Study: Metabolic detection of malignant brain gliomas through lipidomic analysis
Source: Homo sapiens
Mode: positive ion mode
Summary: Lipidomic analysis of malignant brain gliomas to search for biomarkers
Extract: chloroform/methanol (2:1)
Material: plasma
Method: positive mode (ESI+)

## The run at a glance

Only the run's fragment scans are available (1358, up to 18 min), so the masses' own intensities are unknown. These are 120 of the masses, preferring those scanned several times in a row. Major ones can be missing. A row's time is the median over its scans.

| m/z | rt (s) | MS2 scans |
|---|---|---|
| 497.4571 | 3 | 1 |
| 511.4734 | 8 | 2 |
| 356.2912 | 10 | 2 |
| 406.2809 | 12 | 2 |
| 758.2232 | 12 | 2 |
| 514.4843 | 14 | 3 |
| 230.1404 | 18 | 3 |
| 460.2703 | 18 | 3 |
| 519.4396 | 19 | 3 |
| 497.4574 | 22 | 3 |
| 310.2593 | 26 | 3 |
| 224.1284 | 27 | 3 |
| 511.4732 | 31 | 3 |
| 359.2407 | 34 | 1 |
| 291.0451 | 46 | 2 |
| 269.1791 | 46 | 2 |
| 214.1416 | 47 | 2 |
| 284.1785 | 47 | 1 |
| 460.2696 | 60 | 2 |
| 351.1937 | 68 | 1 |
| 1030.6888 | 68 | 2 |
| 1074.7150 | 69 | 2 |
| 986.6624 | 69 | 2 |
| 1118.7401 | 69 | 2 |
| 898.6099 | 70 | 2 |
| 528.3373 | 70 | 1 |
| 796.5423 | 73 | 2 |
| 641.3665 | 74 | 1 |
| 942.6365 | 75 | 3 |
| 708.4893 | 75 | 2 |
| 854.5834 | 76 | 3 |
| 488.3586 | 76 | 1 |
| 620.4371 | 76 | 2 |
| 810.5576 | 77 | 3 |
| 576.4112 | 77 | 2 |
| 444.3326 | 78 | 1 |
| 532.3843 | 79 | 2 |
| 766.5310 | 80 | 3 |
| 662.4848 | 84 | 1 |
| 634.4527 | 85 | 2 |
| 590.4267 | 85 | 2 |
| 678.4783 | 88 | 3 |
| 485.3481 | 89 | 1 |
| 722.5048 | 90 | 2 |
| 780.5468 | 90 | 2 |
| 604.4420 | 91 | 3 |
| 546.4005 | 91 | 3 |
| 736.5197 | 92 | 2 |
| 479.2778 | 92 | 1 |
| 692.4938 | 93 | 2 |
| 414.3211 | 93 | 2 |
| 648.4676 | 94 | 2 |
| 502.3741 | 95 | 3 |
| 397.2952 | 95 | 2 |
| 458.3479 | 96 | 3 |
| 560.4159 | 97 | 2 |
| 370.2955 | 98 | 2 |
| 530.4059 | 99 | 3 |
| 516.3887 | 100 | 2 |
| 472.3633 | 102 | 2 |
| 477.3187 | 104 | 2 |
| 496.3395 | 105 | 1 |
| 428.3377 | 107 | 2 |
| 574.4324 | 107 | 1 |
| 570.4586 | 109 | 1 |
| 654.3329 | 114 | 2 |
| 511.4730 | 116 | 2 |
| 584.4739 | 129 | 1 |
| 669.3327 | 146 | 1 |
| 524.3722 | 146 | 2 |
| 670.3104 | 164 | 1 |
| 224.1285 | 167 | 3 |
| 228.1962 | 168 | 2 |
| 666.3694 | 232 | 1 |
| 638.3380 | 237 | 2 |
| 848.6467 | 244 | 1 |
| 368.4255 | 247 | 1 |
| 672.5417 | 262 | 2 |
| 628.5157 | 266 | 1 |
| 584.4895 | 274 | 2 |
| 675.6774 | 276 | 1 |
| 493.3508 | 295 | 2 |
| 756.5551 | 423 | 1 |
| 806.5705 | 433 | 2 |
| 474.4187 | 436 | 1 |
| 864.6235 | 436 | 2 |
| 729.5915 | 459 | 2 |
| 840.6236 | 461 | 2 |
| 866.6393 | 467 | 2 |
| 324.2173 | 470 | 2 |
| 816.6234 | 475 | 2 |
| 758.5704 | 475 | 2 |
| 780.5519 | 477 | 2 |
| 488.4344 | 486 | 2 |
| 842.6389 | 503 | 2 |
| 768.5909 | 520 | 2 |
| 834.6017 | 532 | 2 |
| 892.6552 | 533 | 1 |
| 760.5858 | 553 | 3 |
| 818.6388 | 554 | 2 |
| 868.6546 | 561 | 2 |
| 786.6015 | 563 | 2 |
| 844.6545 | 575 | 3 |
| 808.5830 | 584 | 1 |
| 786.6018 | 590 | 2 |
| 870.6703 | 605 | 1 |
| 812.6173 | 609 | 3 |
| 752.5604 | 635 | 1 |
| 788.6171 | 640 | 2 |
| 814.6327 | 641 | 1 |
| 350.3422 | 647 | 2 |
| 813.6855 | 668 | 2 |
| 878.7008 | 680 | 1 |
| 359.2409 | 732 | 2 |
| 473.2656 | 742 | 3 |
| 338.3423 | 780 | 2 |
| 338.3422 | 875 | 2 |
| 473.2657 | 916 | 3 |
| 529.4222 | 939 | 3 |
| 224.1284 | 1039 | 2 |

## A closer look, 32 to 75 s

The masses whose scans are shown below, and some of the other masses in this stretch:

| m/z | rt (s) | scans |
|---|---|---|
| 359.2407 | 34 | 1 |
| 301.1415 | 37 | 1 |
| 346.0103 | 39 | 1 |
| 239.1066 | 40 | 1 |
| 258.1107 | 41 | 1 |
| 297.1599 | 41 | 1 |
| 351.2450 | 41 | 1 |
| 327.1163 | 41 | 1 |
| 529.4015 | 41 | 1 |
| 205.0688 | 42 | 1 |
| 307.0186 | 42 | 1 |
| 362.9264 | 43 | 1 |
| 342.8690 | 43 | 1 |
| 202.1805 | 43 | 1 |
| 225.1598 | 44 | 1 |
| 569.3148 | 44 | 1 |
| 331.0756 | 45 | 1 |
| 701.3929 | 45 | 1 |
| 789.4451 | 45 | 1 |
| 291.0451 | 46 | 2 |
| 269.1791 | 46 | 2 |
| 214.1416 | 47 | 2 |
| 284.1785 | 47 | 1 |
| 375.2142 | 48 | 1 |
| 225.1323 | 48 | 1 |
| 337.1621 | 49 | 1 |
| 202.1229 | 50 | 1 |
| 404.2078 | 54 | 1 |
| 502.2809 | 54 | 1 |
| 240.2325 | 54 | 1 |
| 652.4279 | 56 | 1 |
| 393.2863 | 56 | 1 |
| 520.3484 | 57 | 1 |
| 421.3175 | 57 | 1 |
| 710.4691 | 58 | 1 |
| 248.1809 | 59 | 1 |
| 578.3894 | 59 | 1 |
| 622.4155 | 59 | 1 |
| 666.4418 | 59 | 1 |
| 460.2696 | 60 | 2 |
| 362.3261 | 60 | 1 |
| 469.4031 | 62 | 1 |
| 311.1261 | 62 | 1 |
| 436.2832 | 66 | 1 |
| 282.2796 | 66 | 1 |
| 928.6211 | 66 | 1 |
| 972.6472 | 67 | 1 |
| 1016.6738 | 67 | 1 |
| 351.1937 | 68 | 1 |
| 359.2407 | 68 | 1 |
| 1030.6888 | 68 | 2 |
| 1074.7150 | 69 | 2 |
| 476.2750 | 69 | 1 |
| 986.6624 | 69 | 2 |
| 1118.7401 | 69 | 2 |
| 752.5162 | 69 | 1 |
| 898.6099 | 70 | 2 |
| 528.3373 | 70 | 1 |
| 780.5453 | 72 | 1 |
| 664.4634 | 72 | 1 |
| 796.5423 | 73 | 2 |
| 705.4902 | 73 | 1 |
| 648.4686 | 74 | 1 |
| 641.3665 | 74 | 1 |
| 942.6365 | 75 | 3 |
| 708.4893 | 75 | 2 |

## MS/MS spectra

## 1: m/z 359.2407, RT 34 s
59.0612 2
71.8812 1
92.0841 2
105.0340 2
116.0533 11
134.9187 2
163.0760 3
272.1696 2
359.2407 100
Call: Ion formula C17H36NaO6+; adduct and structure open. This ion alone may not settle the call.

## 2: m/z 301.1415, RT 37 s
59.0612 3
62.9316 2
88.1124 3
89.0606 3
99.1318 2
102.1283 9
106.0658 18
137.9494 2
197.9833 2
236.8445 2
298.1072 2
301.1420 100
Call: Ion formula C16H22NaO4+; adduct and structure open. This ion alone may not settle the call.

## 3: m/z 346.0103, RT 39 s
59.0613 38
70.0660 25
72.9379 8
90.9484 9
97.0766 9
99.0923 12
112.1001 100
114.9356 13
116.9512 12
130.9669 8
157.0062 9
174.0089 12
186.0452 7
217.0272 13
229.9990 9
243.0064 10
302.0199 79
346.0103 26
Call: Likely iron adduct ion: FeC10H14N2O8+.

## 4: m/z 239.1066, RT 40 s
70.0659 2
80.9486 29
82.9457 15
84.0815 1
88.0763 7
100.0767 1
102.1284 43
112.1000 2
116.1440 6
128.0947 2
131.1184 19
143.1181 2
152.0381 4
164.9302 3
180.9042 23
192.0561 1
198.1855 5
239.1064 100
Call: C8H18N2O4S, seen as [M+H]+; assigned to 4-(2-Hydroxyethyl)-1-piperazineethanesulfonic acid, O=S(=O)(O)CCN1CCN(CCO)CC1.
Peak formulas, by exact mass:
70.0659 C4H8N+ loss of C4H11NO4S
88.0763 C4H10NO+ loss of C4H9NO3S
102.1284 C6H16N+ loss of C2H3NO4S
116.1440 C7H18N+ loss of CHNO4S
131.1184 C6H15N2O+ loss of C2H4O3S
152.0381 C4H10NO3S+ loss of C4H9NO
239.1064 precursor
Possible structures for C8H18N2O4S [M+H]+ (probability):
4-(2-Hydroxyethyl)-1-piperazineethanesulfonic acid, O=S(=O)(O)CCN1CCN(CCO)CC1: 0.96
something else: 0.04

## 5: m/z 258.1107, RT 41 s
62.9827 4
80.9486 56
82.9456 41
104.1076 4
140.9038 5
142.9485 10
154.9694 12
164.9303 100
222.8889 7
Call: Likely inorganic or metal-containing ion.

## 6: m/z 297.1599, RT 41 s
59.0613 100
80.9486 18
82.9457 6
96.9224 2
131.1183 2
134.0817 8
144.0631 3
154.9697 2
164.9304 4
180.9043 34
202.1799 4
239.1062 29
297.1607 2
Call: Low-mass fragments fit 134.0817 C5H12NO3+, 59.0613 C2H7N2+.

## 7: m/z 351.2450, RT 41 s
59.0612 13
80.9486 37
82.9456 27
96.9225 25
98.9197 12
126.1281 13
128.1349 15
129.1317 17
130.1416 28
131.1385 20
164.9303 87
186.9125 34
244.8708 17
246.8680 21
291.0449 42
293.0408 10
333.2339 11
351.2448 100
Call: Low-mass fragments fit 126.1281 C8H16N+, 59.0612 C2H7N2+.

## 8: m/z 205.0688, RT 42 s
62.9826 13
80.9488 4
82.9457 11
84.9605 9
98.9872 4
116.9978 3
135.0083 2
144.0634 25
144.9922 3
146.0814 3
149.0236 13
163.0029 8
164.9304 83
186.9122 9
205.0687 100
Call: Ion formula C6H14NaO6+; adduct and structure open. A better scan would help confirm this.

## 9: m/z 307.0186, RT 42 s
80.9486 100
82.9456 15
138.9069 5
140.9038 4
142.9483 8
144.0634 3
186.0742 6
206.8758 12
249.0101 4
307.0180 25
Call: Likely inorganic or metal-containing ion.

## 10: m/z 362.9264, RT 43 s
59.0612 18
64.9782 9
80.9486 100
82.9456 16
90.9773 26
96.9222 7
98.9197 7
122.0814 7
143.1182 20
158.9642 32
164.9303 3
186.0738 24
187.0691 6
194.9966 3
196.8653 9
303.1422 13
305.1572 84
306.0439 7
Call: Likely salt cluster ion. A better scan would help confirm this.

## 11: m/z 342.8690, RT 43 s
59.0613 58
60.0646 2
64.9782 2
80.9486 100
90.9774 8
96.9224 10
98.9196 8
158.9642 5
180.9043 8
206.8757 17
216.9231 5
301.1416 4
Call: Likely inorganic or metal-containing ion.

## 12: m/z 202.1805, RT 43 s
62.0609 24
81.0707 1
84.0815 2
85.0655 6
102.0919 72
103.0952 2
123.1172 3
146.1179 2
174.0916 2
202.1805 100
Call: Putatively 4-Hydroxy-1-(2-hydroxyethyl)-2,2,6,6-tetramethylpiperidine (C11H23NO2, [M+H]+): CC1(C)CC(O)CC(C)(C)N1CCO Regioisomers cannot be ruled out by MS2.
Peak formulas, by exact mass:
62.0609 C2H8NO+ loss of C9H16O
81.0707 C6H9+
84.0815 C5H10N+ tetrahydropyridinium (piperidine type)
85.0655 C5H9O+ loss of C6H15NO
102.0919 C5H12NO+ loss of C6H12O
123.1172 C9H15+
146.1179 C7H16NO2+ loss of C4H8
202.1805 precursor

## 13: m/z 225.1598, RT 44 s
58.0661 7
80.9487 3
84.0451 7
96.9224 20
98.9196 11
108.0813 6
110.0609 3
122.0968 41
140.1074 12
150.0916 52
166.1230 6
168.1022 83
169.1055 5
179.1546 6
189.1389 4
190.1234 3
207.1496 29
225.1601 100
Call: Ion C12H21N2O2+, likely [M+H]+ of C12H20N2O2; structure open.
Peak formulas, by exact mass:
58.0661 C3H8N+ loss of C9H13NO2
84.0451 C4H6NO+ loss of C8H15NO
108.0813 C7H10N+ loss of C5H11NO2
110.0609 C6H8NO+ loss of C6H13NO
122.0968 C8H12N+ loss of C4H9NO2
140.1074 C8H14NO+ loss of C4H7NO
150.0916 C9H12NO+ loss of C3H9NO
166.1230 C10H16NO+ loss of C2H5NO
168.1022 C9H14NO2+ loss of C3H7N
179.1546 C11H19N2+ loss of CH2O2
189.1389 C12H17N2+ loss of 2 H2O
207.1496 C12H19N2O+ loss of H2O
225.1601 precursor

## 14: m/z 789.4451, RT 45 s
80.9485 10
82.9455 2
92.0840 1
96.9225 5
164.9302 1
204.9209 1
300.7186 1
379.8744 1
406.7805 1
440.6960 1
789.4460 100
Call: Tentative composition C34H70NaO18+. This ion alone may not settle the call.

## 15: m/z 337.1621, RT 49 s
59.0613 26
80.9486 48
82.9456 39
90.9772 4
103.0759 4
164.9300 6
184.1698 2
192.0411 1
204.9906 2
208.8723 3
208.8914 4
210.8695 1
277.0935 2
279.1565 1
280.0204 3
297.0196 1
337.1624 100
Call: Low-mass fragments fit 103.0759 C5H11O2+, 59.0613 C2H7N2+.

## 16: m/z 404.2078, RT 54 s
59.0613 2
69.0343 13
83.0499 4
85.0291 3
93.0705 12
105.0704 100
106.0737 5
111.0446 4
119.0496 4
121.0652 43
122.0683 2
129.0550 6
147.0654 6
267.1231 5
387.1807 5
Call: Ion C22H30NO6+, likely [M+NH4]+ of C22H26O6; structure open.
Peak formulas, by exact mass:
69.0343 C4H5O+
93.0705 C7H9+
105.0704 C8H9+
111.0446 C6H7O2+
119.0496 C8H7O+
121.0652 C8H9O+
129.0550 C6H9O3+
147.0654 C6H11O4+
267.1231 C14H19O5+ loss of C8H11NO
387.1807 C22H27O6+ loss of NH3
Possible structures for C22H26O6 [M+NH4]+ (probability):
Cc1ccc(C2OC3COC(c4ccc(C)cc4)OC3C(C(O)CO)O2)cc1: 0.47
Cc1ccc(C2OCC(C(O)C(O)C3COC(c4ccc(C)cc4)O3)O2)cc1: 0.09
Cc1ccccc1C1OC2COC(c3ccccc3C)OC2C(C(O)CO)O1: 0.04
Cc1ccc(C2OCC(C3OC(c4ccc(C)cc4)OC3C(O)CO)O2)cc1: 0.03
something else: 0.37

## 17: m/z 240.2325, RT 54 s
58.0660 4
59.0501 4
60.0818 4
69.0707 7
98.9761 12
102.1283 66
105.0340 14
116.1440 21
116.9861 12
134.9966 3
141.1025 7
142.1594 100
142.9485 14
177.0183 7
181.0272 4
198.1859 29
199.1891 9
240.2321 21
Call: Tentative composition C15H30NO+.
Peak formulas, by exact mass:
69.0707 C5H9+ loss of C10H21NO
102.1283 C6H16N+ loss of C9H14O
116.1440 C7H18N+ loss of C8H12O
142.1594 C9H20N+ loss of C6H10O
198.1859 C12H24NO+ loss of C3H6
240.2321 precursor

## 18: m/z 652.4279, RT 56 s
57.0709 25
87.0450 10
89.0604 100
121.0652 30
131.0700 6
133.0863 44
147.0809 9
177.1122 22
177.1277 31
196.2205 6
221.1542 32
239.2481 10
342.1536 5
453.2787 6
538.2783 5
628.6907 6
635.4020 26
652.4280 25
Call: Ion C32H62NO12+, likely [M+NH4]+ of C32H58O12; structure open.
Peak formulas, by exact mass:
57.0709 C4H9+
87.0450 C4H7O2+
89.0604 C4H9O2+
121.0652 C8H9O+
131.0700 C6H11O3+
133.0863 C6H13O3+
147.0809 C10H11O+
177.1122 C8H17O4+
177.1277 C12H17O+
221.1542 C14H21O2+
635.4020 C32H59O12+ loss of NH3
652.4280 precursor
Possible structures for C32H58O12 [M+NH4]+ (probability):
CC(C)(C)c1ccc(OCCOCCOCCOCCOCCOCCOCCOCCOCCOCCOCCO)cc1 (in silico): 0.22
something else: 0.78

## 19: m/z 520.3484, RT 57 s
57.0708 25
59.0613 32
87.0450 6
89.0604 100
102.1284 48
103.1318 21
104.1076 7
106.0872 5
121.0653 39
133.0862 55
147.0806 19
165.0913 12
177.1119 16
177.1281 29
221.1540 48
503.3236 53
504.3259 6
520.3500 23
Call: Formula candidates: C26H50NO9+ 0.89. If C26H50NO9+: assigned product ions: 503.3236 C26H47O9+, 221.1540 C14H21O2+, 177.1281 C12H17O+, 165.0913 C10H13O2+, 147.0806 C10H11O+, 133.0862 C6H13O3+, 121.0653 C8H9O+, 89.0604 C4H9O2+, 87.0450 C4H7O2+, 57.0708 C4H9+. Neutral losses: NH3 to 503.3236.

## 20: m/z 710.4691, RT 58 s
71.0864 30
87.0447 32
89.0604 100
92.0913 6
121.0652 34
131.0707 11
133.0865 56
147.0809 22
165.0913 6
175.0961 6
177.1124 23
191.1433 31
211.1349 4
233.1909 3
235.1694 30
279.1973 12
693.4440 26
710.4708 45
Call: Ion C35H68NO13+, likely [M+NH4]+ of C35H64O13; structure open.
Peak formulas, by exact mass:
71.0864 C5H11+
87.0447 C4H7O2+
89.0604 C4H9O2+
121.0652 C8H9O+
131.0707 C6H11O3+
133.0865 C6H13O3+
147.0809 C10H11O+
165.0913 C10H13O2+
177.1124 C8H17O4+
191.1433 C13H19O+
279.1973 C17H27O3+
693.4440 C35H65O13+ loss of NH3
710.4708 precursor
Possible structures for C35H64O13 [M+NH4]+ (probability):
CCC(C)(C)c1ccc(OCCOCCOCCOCCOCCOCCOCCOCCOCCOCCOCCOCCO)cc1 (in silico): 0.19
something else: 0.81

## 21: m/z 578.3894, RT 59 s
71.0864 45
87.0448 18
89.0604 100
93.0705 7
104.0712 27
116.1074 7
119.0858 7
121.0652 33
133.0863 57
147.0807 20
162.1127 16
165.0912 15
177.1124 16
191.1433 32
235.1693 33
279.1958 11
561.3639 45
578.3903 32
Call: Ion formula C29H56NO10+; adduct and structure open.
Peak formulas, by exact mass:
71.0864 C5H11+
87.0448 C4H7O2+
89.0604 C4H9O2+
93.0705 C7H9+
119.0858 C9H11+
121.0652 C8H9O+
133.0863 C6H13O3+
147.0807 C10H11O+
162.1127 C7H16NO3+
165.0912 C10H13O2+
177.1124 C8H17O4+
191.1433 C13H19O+
279.1958 C17H27O3+
561.3639 C29H53O10+ loss of NH3
578.3903 precursor

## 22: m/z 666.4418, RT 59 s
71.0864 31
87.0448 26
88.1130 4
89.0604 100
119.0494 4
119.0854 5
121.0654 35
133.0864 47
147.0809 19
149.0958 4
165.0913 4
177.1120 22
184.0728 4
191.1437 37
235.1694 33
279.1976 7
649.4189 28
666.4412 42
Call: Ion C33H64NO12+, likely [M+NH4]+ of C33H60O12; structure open.
Peak formulas, by exact mass:
71.0864 C5H11+
87.0448 C4H7O2+
89.0604 C4H9O2+
119.0854 C9H11+
121.0654 C8H9O+
133.0864 C6H13O3+
147.0809 C10H11O+
165.0913 C10H13O2+
191.1437 C13H19O+
279.1976 C17H27O3+
649.4189 C33H61O12+ loss of NH3
666.4412 precursor
Possible structures for C33H60O12 [M+NH4]+ (probability):
CCC(C)(C)c1ccc(OCCOCCOCCOCCOCCOCCOCCOCCOCCOCCOCCO)cc1 (in silico): 0.19
something else: 0.81

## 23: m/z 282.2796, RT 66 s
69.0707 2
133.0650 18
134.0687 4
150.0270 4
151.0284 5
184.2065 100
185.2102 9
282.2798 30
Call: Ion formula C18H36NO+; adduct and structure open. Possibly formed in the source.
Peak formulas, by exact mass:
184.2065 C12H26N+ loss of C6H10O
282.2798 precursor

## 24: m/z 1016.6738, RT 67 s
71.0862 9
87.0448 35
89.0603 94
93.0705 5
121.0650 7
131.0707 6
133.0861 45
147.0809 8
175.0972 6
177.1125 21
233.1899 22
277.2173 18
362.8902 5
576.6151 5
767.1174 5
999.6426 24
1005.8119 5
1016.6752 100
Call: Ion C50H98NO19+, likely [M+NH4]+ of C50H94O19; structure open.
Peak formulas, by exact mass:
71.0862 C5H11+
87.0448 C4H7O2+
89.0603 C4H9O2+
93.0705 C7H9+
121.0650 C8H9O+
131.0707 C6H11O3+
133.0861 C6H13O3+
147.0809 C10H11O+
175.0972 C8H15O4+
177.1125 C8H17O4+
277.2173 C18H29O2+
1016.6752 precursor
Possible structures for C50H94O19 [M+NH4]+ (probability):
CC(C)(C)CC(C)(C)c1ccc(OCCOCCOCCOCCOCCOCCOCCOCCOCCOCCOCCOCCOCCOCCOCCOCCOCCOCCO)cc1: 0.48
CCCCCCCCc1ccc(OCCOCCOCCOCCOCCOCCOCCOCCOCCOCCOCCOCCOCCOCCOCCOCCOCCOCCO)cc1: 0.21
something else: 0.31

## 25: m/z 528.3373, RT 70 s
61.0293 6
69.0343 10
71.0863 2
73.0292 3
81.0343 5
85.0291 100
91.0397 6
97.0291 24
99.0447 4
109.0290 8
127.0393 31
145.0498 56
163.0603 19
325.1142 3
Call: Ion C24H50NO11+, likely [M+NH4]+ of C24H46O11; structure open. Class: Fatty Acyls.
Peak formulas, by exact mass:
61.0293 C2H5O2+
69.0343 C4H5O+
81.0343 C5H5O+
85.0291 C4H5O2+
91.0397 C3H7O3+
97.0291 C5H5O2+
99.0447 C5H7O2+
109.0290 C6H5O2+
127.0393 C6H7O3+
145.0498 C6H9O4+
163.0603 C6H11O5+

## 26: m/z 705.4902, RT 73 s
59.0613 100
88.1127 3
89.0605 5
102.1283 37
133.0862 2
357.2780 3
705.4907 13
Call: Ion formula C36H69N2O11+; adduct and structure open. This ion alone may not settle the call.
Peak formulas, by exact mass:
59.0613 C2H7N2+
89.0605 C4H9O2+
102.1283 C6H16N+
705.4907 precursor

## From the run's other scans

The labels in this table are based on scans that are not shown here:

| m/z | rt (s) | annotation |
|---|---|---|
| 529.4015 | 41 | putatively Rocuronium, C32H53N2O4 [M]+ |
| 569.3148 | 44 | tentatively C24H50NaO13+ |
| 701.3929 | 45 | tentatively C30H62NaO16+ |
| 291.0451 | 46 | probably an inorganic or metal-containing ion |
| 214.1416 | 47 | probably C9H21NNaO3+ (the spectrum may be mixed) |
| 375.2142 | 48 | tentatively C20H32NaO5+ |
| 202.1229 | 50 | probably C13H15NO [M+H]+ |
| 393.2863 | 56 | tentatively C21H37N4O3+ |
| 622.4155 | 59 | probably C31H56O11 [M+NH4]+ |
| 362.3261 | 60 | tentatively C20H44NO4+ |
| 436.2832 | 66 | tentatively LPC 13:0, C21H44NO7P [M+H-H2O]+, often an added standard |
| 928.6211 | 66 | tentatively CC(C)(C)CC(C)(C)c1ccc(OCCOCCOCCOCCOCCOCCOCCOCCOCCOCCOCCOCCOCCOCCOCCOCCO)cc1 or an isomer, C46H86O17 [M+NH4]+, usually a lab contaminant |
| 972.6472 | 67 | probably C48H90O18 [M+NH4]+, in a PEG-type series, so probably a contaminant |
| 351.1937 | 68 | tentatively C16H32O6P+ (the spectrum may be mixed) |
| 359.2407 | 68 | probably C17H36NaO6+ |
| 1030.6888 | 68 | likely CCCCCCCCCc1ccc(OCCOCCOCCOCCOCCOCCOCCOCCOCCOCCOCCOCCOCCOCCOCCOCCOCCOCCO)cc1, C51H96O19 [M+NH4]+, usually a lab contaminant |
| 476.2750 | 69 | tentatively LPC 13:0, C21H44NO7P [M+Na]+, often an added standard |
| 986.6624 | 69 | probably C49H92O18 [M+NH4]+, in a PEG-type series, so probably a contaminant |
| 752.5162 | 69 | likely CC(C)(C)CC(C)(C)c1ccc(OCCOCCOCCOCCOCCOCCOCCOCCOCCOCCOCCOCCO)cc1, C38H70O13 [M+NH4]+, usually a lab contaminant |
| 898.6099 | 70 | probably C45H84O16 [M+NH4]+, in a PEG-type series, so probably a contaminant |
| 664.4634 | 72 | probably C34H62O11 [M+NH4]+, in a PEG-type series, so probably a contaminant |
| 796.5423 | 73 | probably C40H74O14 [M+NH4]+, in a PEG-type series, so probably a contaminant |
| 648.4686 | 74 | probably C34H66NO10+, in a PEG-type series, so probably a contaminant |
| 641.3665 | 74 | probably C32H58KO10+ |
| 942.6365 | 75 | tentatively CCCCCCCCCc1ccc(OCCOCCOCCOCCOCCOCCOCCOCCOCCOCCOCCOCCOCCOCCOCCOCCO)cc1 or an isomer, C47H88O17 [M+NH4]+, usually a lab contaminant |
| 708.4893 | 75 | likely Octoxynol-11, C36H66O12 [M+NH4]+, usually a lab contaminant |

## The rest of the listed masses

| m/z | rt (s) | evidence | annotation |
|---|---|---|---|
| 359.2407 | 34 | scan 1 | probably C17H36NaO6+ |
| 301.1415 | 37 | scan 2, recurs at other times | probably C16H22NaO4+ (perhaps background, or a peak's tail) |
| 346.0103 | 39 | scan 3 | probably an iron adduct ion |
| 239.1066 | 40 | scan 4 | 4-(2-Hydroxyethyl)-1-piperazineethanesulfonic acid, C8H18N2O4S [M+H]+, usually a lab contaminant |
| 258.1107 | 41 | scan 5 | probably an inorganic or metal-containing ion |
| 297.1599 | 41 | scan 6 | unknown |
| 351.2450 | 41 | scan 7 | unknown |
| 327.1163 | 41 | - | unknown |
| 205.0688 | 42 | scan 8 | probably C6H14NaO6+ |
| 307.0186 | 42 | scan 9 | probably an inorganic or metal-containing ion |
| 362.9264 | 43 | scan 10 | probably a salt cluster ion |
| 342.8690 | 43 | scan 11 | probably an inorganic or metal-containing ion |
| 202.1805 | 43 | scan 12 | putatively 4-Hydroxy-1-(2-hydroxyethyl)-2,2,6,6-tetramethylpiperidine, C11H23NO2 [M+H]+, usually a lab contaminant |
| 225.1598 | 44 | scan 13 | probably C12H20N2O2 [M+H]+ |
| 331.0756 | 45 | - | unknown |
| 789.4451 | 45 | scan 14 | tentatively C34H70NaO18+ |
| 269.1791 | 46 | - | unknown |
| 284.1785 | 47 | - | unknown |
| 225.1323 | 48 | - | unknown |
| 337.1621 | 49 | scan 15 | unknown |
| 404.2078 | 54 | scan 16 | probably C22H26O6 [M+NH4]+ |
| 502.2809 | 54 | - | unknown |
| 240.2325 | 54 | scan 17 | tentatively C15H30NO+ |
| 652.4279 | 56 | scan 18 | probably C32H58O12 [M+NH4]+ |
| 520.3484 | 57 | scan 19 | unknown |
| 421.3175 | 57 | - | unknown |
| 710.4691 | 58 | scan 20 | probably C35H64O13 [M+NH4]+ |
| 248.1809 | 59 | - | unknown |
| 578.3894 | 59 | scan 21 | C29H56NO10+ |
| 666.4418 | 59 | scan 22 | probably C33H60O12 [M+NH4]+ |
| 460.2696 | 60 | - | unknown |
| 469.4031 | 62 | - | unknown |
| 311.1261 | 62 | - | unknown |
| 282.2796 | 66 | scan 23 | C18H36NO+ |
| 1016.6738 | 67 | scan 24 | probably C50H94O19 [M+NH4]+, in a PEG-type series, so probably a contaminant |
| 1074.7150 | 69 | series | probably an ethoxylated polymer, one of a series with steps of C2H4O |
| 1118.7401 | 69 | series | probably an ethoxylated polymer, one of a series with steps of C2H4O |
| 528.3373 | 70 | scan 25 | probably C24H46O11 [M+NH4]+ |
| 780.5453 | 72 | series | probably an ethoxylated polymer, one of a series with steps of C2H4O |
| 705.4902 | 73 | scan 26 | probably C36H69N2O11+ |